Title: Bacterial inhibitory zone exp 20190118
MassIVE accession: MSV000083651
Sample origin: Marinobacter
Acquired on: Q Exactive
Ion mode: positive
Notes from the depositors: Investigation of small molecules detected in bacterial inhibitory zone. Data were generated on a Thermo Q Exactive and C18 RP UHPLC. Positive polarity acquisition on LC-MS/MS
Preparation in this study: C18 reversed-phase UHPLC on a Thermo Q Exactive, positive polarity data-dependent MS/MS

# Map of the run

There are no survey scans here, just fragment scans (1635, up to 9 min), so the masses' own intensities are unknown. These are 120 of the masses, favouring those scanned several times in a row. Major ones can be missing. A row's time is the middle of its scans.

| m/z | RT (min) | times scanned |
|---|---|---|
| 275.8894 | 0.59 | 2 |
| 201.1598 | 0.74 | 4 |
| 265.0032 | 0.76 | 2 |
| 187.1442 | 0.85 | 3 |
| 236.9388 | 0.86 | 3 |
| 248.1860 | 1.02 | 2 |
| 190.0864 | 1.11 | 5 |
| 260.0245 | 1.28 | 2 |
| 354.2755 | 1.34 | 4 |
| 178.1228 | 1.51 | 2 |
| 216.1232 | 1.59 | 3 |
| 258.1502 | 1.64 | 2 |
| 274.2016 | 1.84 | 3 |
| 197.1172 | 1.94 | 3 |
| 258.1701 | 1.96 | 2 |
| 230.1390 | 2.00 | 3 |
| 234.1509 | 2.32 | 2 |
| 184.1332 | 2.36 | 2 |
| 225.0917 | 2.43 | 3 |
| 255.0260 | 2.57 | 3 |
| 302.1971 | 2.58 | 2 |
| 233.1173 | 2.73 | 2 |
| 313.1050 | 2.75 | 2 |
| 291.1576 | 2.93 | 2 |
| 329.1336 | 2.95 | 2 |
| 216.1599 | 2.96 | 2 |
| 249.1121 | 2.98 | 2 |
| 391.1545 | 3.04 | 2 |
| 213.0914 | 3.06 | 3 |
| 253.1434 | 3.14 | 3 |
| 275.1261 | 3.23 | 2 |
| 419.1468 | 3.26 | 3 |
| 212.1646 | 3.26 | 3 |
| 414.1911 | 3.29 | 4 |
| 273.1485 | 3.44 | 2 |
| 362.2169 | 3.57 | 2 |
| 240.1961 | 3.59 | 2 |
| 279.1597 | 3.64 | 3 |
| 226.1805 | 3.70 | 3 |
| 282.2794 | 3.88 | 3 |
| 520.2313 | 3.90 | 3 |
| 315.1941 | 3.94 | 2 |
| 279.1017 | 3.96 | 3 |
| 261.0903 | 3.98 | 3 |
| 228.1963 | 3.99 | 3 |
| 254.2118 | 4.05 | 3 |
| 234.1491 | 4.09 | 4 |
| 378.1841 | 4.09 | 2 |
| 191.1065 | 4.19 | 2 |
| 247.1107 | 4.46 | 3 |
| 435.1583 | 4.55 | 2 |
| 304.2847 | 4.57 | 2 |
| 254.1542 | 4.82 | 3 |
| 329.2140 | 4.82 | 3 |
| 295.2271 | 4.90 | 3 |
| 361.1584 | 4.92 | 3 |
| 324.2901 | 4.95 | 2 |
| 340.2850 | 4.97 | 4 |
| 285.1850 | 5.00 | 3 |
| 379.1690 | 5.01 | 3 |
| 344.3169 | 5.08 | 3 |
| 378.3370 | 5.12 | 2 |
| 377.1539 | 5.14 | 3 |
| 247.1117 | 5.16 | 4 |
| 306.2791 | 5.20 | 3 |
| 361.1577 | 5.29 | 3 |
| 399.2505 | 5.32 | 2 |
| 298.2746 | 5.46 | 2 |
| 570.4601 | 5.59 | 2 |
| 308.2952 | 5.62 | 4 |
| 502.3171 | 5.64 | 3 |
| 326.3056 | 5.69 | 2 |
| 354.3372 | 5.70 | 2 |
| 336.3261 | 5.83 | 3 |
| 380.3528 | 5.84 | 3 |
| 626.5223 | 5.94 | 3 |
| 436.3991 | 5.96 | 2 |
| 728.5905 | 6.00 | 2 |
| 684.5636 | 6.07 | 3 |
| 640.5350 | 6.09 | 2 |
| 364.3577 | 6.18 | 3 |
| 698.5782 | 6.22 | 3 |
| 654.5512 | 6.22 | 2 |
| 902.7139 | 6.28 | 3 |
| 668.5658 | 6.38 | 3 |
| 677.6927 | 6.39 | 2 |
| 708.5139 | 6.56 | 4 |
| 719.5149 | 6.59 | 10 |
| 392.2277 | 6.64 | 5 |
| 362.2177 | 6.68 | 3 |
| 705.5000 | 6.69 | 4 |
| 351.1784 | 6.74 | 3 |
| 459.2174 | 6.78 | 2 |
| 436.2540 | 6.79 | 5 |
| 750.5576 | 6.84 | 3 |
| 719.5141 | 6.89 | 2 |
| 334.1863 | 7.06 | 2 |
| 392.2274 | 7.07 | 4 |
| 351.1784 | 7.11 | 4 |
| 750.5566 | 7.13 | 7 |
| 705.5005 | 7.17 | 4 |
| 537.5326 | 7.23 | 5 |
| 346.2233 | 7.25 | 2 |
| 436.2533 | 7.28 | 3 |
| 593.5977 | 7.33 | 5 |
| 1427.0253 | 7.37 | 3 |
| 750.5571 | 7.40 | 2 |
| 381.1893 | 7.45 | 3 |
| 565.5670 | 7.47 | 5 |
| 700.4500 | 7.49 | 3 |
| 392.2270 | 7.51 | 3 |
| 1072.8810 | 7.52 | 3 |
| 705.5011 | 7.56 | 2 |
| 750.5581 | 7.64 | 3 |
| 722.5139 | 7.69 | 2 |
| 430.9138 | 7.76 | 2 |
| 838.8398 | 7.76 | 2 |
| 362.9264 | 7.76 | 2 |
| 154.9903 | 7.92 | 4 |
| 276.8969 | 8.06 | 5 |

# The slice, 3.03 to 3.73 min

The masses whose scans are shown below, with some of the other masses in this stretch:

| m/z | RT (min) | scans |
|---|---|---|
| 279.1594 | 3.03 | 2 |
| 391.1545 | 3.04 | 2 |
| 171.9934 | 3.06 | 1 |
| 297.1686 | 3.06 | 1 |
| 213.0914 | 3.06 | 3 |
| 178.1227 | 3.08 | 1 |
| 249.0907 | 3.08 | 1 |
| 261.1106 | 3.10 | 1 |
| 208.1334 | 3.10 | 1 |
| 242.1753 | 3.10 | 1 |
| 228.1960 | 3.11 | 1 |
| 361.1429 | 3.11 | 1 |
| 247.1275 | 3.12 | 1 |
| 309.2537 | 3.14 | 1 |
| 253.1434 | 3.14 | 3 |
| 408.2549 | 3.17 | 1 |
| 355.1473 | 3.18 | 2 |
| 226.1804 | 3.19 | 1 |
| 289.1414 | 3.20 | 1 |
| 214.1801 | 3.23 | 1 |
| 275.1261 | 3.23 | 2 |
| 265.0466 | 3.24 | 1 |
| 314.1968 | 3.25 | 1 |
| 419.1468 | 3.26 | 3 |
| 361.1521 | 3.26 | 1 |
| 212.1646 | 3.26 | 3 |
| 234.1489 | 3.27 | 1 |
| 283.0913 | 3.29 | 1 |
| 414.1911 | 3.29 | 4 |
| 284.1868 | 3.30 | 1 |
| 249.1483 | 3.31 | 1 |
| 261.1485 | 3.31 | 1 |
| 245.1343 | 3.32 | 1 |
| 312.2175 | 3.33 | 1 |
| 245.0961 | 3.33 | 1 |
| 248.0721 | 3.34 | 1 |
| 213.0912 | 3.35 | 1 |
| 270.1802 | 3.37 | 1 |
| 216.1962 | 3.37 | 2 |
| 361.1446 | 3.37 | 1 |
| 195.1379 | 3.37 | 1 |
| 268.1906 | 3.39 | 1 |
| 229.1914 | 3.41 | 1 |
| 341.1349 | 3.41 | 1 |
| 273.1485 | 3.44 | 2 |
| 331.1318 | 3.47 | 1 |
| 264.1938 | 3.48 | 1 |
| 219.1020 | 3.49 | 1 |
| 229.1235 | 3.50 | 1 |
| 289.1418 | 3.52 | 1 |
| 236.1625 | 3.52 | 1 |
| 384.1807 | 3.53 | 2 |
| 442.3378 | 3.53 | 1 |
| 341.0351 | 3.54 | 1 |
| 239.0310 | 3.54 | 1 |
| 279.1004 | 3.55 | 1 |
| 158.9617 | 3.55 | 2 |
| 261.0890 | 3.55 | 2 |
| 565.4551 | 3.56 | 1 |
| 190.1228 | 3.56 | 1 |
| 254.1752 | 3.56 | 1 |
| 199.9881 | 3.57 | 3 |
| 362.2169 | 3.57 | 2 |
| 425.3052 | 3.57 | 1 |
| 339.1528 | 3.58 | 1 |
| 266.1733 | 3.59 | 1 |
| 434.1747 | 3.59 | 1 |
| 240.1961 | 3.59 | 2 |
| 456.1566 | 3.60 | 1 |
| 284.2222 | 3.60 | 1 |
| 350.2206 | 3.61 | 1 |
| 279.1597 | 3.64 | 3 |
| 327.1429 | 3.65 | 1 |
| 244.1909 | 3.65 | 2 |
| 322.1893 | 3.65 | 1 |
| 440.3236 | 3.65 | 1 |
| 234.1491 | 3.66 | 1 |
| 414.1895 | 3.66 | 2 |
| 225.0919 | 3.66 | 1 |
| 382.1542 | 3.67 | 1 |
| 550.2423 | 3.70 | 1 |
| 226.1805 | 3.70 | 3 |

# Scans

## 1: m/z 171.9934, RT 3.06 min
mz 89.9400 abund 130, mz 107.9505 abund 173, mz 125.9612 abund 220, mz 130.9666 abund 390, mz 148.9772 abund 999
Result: Likely inorganic or metal-containing ion.

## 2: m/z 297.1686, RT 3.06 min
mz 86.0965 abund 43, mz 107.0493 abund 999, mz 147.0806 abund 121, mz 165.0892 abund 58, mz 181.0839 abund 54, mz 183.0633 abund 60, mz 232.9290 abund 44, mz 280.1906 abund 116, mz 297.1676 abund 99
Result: Ion formula probably C16H25O5+. This ion alone may not settle the call.
Peak assignments: 297.1676 C16H25O5+ (precursor); 147.0806 C10H11O+ (loss of C6H14O4); 107.0493 C7H7O+ (loss of C9H18O4)

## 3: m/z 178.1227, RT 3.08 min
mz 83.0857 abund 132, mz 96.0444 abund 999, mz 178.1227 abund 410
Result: Ion C11H16NO+, likely [M+H]+ of C11H15NO; structure open.
Peak assignments: 178.1227 C11H16NO+ (precursor); 96.0444 C5H6NO+ (loss of C6H10); 83.0857 C6H11+ (loss of C5H5NO)

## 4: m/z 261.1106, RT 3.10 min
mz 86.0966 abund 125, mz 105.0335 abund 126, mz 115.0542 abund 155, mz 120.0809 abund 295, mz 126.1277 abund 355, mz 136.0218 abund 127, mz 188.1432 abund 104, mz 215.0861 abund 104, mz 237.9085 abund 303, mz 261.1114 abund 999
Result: By mass alone: 126.1277 C8H16N+, 120.0809 C8H10N+, 115.0542 C9H7+, 86.0966 C5H12N+. Commonly read as 120.0809 (phenylalanine immonium), 86.0966 (leucine or isoleucine immonium), though other structures fit.

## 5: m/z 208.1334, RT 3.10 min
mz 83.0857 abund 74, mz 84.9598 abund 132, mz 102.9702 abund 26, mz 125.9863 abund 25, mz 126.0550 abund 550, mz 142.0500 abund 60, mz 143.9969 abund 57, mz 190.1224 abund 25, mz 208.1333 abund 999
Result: Ion formula probably C12H18NO2+.
Peak assignments: 208.1333 C12H18NO2+ (precursor); 190.1224 C12H16NO+ (loss of H2O); 126.0550 C6H8NO2+ (loss of C6H10); 83.0857 C6H11+ (loss of C6H7NO2)

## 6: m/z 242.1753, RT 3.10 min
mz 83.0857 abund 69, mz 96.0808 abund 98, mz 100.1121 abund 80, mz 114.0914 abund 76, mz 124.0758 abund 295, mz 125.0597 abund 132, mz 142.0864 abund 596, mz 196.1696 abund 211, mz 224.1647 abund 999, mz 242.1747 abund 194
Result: [M+H]+ of C13H23NO3; best candidate, uncertain: 7-(cyclohexylamino)-7-oxoheptanoic acid, O=C(O)CCCCCC(=O)NC1CCCCC1. Class: Fatty Acyls.
Possible structures for C13H23NO3 [M+H]+ (probability): 0.59 7-(cyclohexylamino)-7-oxoheptanoic acid, O=C(O)CCCCCC(=O)NC1CCCCC1; 0.41 none of these
Peak assignments: 242.1747 C13H24NO3+ (precursor); 224.1647 C13H22NO2+ (loss of H2O); 196.1696 C12H22NO+ (loss of CH2O2); 142.0864 C7H12NO2+ (loss of C6H12O); 125.0597 C7H9O2+ (loss of C6H15NO); 124.0758 C7H10NO+ (loss of C6H14O2); 114.0914 C6H12NO+ (loss of C7H12O2); 100.1121 C6H14N+ (loss of C7H10O3); 96.0808 C6H10N+ (loss of C7H14O3); 83.0857 C6H11+ (loss of C7H13NO3)

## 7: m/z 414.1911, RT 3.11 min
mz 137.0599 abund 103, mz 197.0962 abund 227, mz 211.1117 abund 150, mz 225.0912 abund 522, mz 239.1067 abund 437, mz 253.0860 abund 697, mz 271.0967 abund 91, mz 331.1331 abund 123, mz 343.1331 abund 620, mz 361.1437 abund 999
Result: Tentatively OCc1cc(CO)c(O)c(Cc2cc(Cc3cccc(CO)c3O)ccc2O)c1 or a related isomer (C23H24O6, [M+NH4]+). Class: Benzene and substituted derivatives.
Peak assignments: 361.1437 C23H21O4+ (loss of 2 H2O + NH3); 343.1331 C23H19O3+; 331.1331 C22H19O3+; 271.0967 C16H15O4+ (loss of C7H13NO2); 253.0860 C16H13O3+ (loss of C7H15NO3); 239.1067 C16H15O2+ (loss of C7H13NO4); 225.0912 C15H13O2+ (loss of C8H15NO4); 211.1117 C15H15O+; 197.0962 C14H13O+; 137.0599 C8H9O2+

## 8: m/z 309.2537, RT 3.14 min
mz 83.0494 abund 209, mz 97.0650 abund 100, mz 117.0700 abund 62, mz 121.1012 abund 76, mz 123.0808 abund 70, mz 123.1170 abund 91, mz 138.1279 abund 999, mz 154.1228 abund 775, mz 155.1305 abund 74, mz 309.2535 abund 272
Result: Ion C18H33N2O2+, likely [M+H]+ of C18H32N2O2; structure open.
Peak assignments: 309.2535 C18H33N2O2+ (precursor); 154.1228 C9H16NO+ (loss of C9H17NO); 138.1279 C9H16N+ (loss of C9H17NO2); 123.1170 C9H15+ (loss of C9H18N2O2); 123.0808 C8H11O+ (loss of C10H22N2O); 121.1012 C9H13+ (loss of C9H20N2O2); 117.0700 C9H9+; 97.0650 C6H9O+; 83.0494 C5H7O+

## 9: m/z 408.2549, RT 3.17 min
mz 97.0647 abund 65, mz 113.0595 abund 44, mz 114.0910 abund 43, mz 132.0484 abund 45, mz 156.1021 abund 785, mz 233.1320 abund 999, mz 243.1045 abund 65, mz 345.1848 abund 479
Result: By mass alone: 156.1021 C8H14NO2+. Formula candidates: C26H34NO3+, score 0.18.

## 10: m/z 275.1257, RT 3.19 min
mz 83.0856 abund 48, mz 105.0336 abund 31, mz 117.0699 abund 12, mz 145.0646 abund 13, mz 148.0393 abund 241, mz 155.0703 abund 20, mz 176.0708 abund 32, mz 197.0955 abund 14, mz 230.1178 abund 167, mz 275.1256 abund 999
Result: Ion formula C14H20NaO4+; adduct and structure open. This ion alone may not settle the call.

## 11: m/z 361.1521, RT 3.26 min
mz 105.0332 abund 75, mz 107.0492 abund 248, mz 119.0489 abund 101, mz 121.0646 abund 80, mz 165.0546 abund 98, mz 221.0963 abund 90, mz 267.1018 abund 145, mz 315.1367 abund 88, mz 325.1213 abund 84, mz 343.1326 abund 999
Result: Likely calcium adduct ion: CaC15H29O7+.

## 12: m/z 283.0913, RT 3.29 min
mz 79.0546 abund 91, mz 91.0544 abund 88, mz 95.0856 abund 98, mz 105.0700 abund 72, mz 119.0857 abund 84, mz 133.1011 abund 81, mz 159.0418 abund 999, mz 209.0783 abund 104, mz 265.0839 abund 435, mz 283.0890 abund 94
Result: By mass alone: 105.0700 C8H9+, 95.0856 C7H11+, 91.0544 C7H7+, 79.0546 C6H7+.

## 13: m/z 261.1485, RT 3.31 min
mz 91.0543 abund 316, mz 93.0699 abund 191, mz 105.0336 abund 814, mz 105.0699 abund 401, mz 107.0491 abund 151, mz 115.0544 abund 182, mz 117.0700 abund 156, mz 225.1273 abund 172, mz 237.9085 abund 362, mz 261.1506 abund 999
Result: Neutral losses: 2 H2O to 225.1273. By mass alone: 117.0700 C9H9+, 115.0544 C9H7+, 105.0699 C8H9+, 93.0699 C7H9+, 91.0543 C7H7+. Commonly read as 91.0543 (benzyl or tropylium), though other structures fit.

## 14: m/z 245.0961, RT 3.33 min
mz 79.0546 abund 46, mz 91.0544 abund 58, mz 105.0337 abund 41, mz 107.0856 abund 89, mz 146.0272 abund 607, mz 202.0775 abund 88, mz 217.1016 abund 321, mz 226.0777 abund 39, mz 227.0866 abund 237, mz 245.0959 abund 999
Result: Ion formula probably C18H13O+. Possibly formed in the source.

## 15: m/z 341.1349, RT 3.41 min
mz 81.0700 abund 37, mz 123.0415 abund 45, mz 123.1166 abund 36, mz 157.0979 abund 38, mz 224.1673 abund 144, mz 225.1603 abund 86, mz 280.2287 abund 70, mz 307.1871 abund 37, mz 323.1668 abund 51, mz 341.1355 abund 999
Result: Ion formula probably C18H22NaO5+. This ion alone may not settle the call.
Peak assignments: 341.1355 C18H22NaO5+ (precursor); 123.1166 C9H15+; 123.0415 C5H8NaO2+; 81.0700 C6H9+

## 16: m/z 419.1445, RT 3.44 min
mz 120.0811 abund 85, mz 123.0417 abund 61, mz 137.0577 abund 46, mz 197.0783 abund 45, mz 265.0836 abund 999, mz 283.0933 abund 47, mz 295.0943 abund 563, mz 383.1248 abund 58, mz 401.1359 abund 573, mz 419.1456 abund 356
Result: This mass peaks at the same time as that of scan 7, and the two masses fit one molecule, C23H24O6, as [M+NH4]+ there and [M+Na]+ here. The ion is then C23H24NaO6+.
Peak assignments: 419.1456 C23H24NaO6+ (precursor); 401.1359 C23H22NaO5+ (loss of H2O); 295.0943 C16H16NaO4+ (loss of C7H8O2); 283.0933 C15H16NaO4+ (loss of C8H8O2); 265.0836 C15H14NaO3+ (loss of C8H10O3); 197.0783 C8H14NaO4+; 137.0577 C6H10NaO2+; 123.0417 C5H8NaO2+

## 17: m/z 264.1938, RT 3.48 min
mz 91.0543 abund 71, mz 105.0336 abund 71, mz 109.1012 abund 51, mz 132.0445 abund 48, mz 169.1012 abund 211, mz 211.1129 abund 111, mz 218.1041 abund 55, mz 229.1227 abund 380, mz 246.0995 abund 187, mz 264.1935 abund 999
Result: Ion formula C14H27NNaO2+; adduct and structure open. This ion alone may not settle the call.

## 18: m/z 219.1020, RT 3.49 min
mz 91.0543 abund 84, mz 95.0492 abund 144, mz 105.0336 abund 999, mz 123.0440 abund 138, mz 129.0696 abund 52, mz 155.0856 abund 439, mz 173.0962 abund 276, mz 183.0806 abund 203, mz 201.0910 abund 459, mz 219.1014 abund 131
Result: Ion formula C13H15O3+; adduct and structure open.
Peak assignments: 219.1014 C13H15O3+ (precursor); 201.0910 C13H13O2+ (loss of H2O); 183.0806 C13H11O+ (loss of 2 H2O); 173.0962 C12H13O+ (loss of CH2O2); 155.0856 C12H11+ (loss of CH2O2 + H2O); 129.0696 C10H9+ (loss of C3H6O3); 123.0440 C7H7O2+ (loss of C6H8O); 105.0336 C7H5O+ (loss of C6H10O2); 95.0492 C6H7O+ (loss of C7H8O2); 91.0543 C7H7+ (loss of C6H8O3)

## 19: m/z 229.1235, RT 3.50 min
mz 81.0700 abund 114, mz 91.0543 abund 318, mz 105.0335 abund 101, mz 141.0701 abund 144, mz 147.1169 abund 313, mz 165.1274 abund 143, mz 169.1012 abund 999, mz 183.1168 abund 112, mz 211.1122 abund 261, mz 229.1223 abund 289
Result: Ion formula C15H17O2+; adduct and structure open.
Peak assignments: 229.1223 C15H17O2+ (precursor); 211.1122 C15H15O+ (loss of H2O); 183.1168 C14H15+ (loss of CH2O2); 169.1012 C13H13+ (loss of C2H4O2); 147.1169 C11H15+ (loss of C4H2O2); 141.0701 C11H9+ (loss of C4H8O2); 105.0335 C7H5O+ (loss of C8H12O); 91.0543 C7H7+ (loss of C8H10O2); 81.0700 C6H9+ (loss of C9H8O2)

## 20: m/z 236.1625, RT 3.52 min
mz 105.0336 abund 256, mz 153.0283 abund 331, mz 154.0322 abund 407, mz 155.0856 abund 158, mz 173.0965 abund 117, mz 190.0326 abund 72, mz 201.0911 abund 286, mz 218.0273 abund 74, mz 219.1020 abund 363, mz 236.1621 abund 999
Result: Ion formula probably C12H23NNaO2+. This ion alone may not settle the call.

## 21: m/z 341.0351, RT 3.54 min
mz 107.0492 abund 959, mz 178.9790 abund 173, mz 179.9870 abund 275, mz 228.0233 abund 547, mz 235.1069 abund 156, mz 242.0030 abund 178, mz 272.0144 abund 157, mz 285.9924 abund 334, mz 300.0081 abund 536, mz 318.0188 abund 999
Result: No annotation.

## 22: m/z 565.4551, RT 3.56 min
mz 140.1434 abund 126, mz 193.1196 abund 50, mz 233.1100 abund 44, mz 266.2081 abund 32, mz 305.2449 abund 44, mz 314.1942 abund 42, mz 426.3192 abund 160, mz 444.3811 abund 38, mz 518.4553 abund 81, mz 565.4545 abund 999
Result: Ion formula probably C31H62N2NaO5+.
Peak assignments: 565.4545 C31H62N2NaO5+ (precursor); 444.3811 C27H51NNaO2+ (loss of C4H11NO3); 426.3192 C22H45NNaO5+ (loss of C9H17N); 314.1942 C14H29NNaO5+; 266.2081 C14H29NNaO2+; 233.1100 C7H18N2NaO5+; 193.1196 C10H18NaO2+; 140.1434 C9H18N+

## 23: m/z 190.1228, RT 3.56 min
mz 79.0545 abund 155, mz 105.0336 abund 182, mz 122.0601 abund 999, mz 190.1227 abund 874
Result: Ion formula C12H16NO+; adduct and structure open. Class: Benzene and substituted derivatives.
Peak assignments: 190.1227 C12H16NO+ (precursor); 122.0601 C7H8NO+ (loss of C5H8); 105.0336 C7H5O+ (loss of C5H11N); 79.0545 C6H7+ (loss of C6H9NO)

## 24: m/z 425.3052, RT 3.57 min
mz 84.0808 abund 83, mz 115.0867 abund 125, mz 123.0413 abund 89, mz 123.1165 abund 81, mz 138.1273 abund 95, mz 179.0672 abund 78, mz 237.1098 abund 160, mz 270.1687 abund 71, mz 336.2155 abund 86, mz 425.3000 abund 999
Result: By mass alone: 138.1273 C9H16N+, 123.1165 C9H15+, 115.0867 C5H11N2O+, 84.0808 C5H10N+. Commonly read as 84.0808 (lysine or pipecolate immonium), though other structures fit.

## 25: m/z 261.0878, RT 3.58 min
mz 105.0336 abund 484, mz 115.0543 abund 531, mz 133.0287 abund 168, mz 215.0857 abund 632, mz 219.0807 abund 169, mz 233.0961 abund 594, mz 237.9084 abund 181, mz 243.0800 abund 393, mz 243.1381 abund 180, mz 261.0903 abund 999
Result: By mass alone: 115.0543 C9H7+.

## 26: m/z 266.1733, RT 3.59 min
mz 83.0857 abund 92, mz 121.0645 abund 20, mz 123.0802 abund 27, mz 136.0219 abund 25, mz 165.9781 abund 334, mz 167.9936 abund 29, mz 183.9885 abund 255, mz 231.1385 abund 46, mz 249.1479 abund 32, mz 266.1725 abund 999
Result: Ion formula C13H25NNaO3+; adduct and structure open. This ion alone may not settle the call.

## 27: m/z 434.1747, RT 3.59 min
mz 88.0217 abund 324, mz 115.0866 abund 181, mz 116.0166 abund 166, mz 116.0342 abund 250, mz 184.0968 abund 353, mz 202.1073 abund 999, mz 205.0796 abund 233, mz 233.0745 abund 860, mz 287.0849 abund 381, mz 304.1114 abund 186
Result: Formula candidates: C21H28N3O5S+, score 0.79. If right, neutral C21H27N3O5S, [M+H]+. If C21H28N3O5S+: assigned ions: 304.1114 C15H18N3O2S+, 287.0849 C15H15N2O2S+, 233.0745 C12H13N2OS+, 205.0796 C11H13N2S+, 202.1073 C9H16NO4+, 184.0968 C9H14NO3+, 116.0342 C4H6NO3+, 116.0166 C4H6NOS+, 115.0866 C5H11N2O+, 88.0217 C3H6NS+.

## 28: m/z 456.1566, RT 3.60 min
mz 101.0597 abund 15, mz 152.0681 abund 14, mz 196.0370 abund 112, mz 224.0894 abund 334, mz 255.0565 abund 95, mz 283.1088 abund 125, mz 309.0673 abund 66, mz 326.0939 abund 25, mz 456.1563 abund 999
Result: Formula candidates: C21H27N3NaO5S+, score 0.17.

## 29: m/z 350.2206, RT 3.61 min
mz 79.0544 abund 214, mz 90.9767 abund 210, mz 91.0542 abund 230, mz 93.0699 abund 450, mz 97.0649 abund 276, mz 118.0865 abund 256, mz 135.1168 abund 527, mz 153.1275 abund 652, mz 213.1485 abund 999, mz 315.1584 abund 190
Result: By mass alone: 135.1168 C10H15+, 118.0865 C5H12NO2+, 93.0699 C7H9+, 91.0542 C7H7+, 79.0544 C6H7+. Commonly read as 91.0542 (benzyl or tropylium), though other structures fit.

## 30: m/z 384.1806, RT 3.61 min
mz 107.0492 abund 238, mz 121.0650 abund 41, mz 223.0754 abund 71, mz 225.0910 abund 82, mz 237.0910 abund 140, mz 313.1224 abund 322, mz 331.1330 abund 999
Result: Tentatively 2,6-bis[[2-hydroxy-3-(hydroxymethyl)phenyl]methyl]phenol, OCc1cccc(Cc2cccc(Cc3cccc(CO)c3O)c2O)c1O or a related isomer (C22H22O5, [M+NH4]+).
Possible structures for C22H22O5 [M+NH4]+ (probability): 0.41 2,6-bis[[2-hydroxy-3-(hydroxymethyl)phenyl]methyl]phenol, OCc1cccc(Cc2cccc(Cc3cccc(CO)c3O)c2O)c1O; 0.09 2,4-bis[[4-hydroxy-3-(hydroxymethyl)phenyl]methyl]phenol, OCc1cc(Cc2ccc(O)c(Cc3ccc(O)c(CO)c3)c2)ccc1O; 0.50 none of these
Peak assignments: 331.1330 C22H19O3+ (loss of 2 H2O + NH3); 313.1224 C22H17O2+; 237.0910 C16H13O2+ (loss of C6H13NO3); 225.0910 C15H13O2+ (loss of C7H13NO3); 223.0754 C15H11O2+ (loss of C7H15NO3); 121.0650 C8H9O+; 107.0492 C7H7O+

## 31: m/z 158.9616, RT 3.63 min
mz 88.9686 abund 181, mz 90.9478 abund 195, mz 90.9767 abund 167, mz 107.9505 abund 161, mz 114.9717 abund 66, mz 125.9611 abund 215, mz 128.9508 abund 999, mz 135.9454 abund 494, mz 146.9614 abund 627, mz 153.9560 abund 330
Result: Likely salt cluster ion.

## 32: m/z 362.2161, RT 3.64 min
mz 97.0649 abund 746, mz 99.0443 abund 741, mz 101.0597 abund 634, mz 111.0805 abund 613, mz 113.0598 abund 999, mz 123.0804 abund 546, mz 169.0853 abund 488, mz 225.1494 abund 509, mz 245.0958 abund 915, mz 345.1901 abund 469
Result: Ion C17H32NO7+, likely [M+NH4]+ of C17H28O7; structure open. This scan alone may not settle the call.
Peak assignments: 345.1901 C17H29O7+ (loss of NH3); 225.1494 C13H21O3+ (loss of C4H11NO4); 169.0853 C9H13O3+ (loss of C8H19NO4); 123.0804 C8H11O+; 113.0598 C6H9O2+; 111.0805 C7H11O+; 101.0597 C5H9O2+; 99.0443 C5H7O2+; 97.0649 C6H9O+

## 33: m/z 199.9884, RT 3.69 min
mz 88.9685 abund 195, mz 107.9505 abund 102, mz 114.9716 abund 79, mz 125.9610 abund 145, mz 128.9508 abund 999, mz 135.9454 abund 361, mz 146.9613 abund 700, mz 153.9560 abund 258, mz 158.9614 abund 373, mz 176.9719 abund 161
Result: Likely inorganic or metal-containing ion.

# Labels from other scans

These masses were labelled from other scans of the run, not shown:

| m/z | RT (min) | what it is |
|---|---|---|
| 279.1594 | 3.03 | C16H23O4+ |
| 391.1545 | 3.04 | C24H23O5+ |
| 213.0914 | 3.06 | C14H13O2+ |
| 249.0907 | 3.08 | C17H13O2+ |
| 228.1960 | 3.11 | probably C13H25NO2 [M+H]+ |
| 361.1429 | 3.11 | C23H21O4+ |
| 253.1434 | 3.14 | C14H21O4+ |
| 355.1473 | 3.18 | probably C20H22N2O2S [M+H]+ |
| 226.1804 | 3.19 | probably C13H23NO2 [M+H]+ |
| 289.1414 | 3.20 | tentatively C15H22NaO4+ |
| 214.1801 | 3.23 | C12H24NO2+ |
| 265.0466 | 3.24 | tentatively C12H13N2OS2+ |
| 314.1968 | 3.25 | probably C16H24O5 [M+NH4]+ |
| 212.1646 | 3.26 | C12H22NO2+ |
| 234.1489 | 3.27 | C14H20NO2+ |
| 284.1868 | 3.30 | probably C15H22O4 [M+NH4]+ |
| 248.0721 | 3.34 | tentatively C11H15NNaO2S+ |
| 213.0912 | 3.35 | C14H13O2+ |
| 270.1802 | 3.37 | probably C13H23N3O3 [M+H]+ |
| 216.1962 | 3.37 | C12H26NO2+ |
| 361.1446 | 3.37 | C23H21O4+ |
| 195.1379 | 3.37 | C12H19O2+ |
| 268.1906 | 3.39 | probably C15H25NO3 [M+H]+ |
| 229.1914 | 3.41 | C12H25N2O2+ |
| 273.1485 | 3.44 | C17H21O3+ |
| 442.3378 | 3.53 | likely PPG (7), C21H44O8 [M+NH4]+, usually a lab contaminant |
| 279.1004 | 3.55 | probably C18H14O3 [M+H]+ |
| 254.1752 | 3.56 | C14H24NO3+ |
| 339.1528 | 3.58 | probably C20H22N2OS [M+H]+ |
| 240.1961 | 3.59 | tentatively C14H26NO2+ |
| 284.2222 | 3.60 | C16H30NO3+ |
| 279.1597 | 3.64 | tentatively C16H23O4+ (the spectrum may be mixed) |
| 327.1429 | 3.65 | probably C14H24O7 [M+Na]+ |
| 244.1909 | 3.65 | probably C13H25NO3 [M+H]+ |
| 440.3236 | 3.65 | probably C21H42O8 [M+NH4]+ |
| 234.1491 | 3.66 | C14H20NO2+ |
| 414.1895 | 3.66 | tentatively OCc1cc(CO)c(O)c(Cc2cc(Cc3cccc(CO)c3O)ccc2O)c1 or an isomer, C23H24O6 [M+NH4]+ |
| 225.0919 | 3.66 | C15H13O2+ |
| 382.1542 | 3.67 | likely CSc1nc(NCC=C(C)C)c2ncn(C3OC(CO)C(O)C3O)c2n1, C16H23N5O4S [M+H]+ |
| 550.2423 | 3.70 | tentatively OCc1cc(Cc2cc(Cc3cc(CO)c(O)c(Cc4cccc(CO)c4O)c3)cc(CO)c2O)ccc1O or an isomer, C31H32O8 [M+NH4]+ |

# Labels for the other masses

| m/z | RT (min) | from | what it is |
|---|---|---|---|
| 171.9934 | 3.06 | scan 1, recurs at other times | probably an inorganic or metal-containing ion (perhaps background, or a peak's tail) |
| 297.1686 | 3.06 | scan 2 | tentatively C16H25O5+ |
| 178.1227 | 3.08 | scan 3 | probably C11H15NO [M+H]+ |
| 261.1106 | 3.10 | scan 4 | unassigned |
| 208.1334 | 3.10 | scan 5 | tentatively C12H18NO2+ |
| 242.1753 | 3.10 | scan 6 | tentatively 7-(cyclohexylamino)-7-oxoheptanoic acid, C13H23NO3 [M+H]+ |
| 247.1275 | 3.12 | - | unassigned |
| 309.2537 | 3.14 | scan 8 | probably C18H32N2O2 [M+H]+ |
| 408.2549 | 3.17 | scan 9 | unassigned |
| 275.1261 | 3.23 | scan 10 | probably C14H20NaO4+ |
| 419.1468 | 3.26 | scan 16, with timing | probably [M+Na]+ of the molecule that gives 414.1911 (C23H24O6) |
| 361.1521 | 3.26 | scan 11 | probably a calcium adduct ion |
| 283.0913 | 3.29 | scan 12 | unassigned |
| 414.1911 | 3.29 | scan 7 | tentatively OCc1cc(CO)c(O)c(Cc2cc(Cc3cccc(CO)c3O)ccc2O)c1 or an isomer, C23H24O6 [M+NH4]+ |
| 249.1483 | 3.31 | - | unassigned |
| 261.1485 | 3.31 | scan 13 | unassigned |
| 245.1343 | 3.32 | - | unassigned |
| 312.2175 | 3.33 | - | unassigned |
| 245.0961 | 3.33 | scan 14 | tentatively C18H13O+ |
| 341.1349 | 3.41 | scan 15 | tentatively C18H22NaO5+ |
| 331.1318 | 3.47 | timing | probably [M+H-2H2O]+ of the molecule that gives 384.1807 (C22H22O5) |
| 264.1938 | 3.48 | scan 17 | probably C14H27NNaO2+ |
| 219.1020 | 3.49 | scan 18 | C13H15O3+ |
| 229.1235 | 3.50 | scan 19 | C15H17O2+ |
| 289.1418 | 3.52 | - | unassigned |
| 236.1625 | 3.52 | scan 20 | tentatively C12H23NNaO2+ |
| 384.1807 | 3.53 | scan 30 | tentatively 2,6-bis[[2-hydroxy-3-(hydroxymethyl)phenyl]methyl]phenol or an isomer, C22H22O5 [M+NH4]+ |
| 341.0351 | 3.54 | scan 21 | unassigned |
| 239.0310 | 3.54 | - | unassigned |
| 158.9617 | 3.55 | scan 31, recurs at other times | probably a salt cluster ion (perhaps background, or a peak's tail) |
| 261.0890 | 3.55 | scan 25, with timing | probably [M+H-H2O]+ of the molecule that gives 279.1004 (C18H14O3) |
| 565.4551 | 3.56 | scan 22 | tentatively C31H62N2NaO5+ |
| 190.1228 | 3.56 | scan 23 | C12H16NO+ |
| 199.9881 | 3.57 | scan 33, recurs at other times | probably an inorganic or metal-containing ion (perhaps background, or a peak's tail) |
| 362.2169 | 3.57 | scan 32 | probably C17H28O7 [M+NH4]+ |
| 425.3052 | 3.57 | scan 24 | unassigned |
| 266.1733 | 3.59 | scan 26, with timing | probably [M+Na]+ of the molecule that gives 244.1909 (C13H25NO3) |
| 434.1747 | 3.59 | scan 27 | unassigned |
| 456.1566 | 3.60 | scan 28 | unassigned |
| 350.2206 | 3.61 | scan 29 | unassigned |
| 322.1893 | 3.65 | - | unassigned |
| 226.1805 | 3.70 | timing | probably [M+H-H2O]+ of the molecule that gives 244.1909 (C13H25NO3) |

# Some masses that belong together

- At 3.29 min, 2 masses probably come from one molecule, tentatively OCc1cc(CO)c(O)c(Cc2cc(Cc3cccc(CO)c3O)ccc2O)c1 or an isomer (C23H24O6): 414.1911 [M+NH4]+ and 419.1468 [M+Na]+.
- At 3.53 min, 2 masses probably come from one molecule, tentatively 2,6-bis[[2-hydroxy-3-(hydroxymethyl)phenyl]methyl]phenol or an isomer (C22H22O5): 384.1807 [M+NH4]+ and 331.1318 [M+H-2H2O]+.
- At 3.55 min, 2 masses probably come from one molecule, C18H14O3: 279.1004 [M+H]+ and 261.0890 [M+H-H2O]+.
- At 3.65 min, 3 masses probably come from one molecule, C13H25NO3: 244.1909 [M+H]+, 266.1733 [M+Na]+ and 226.1805 [M+H-H2O]+.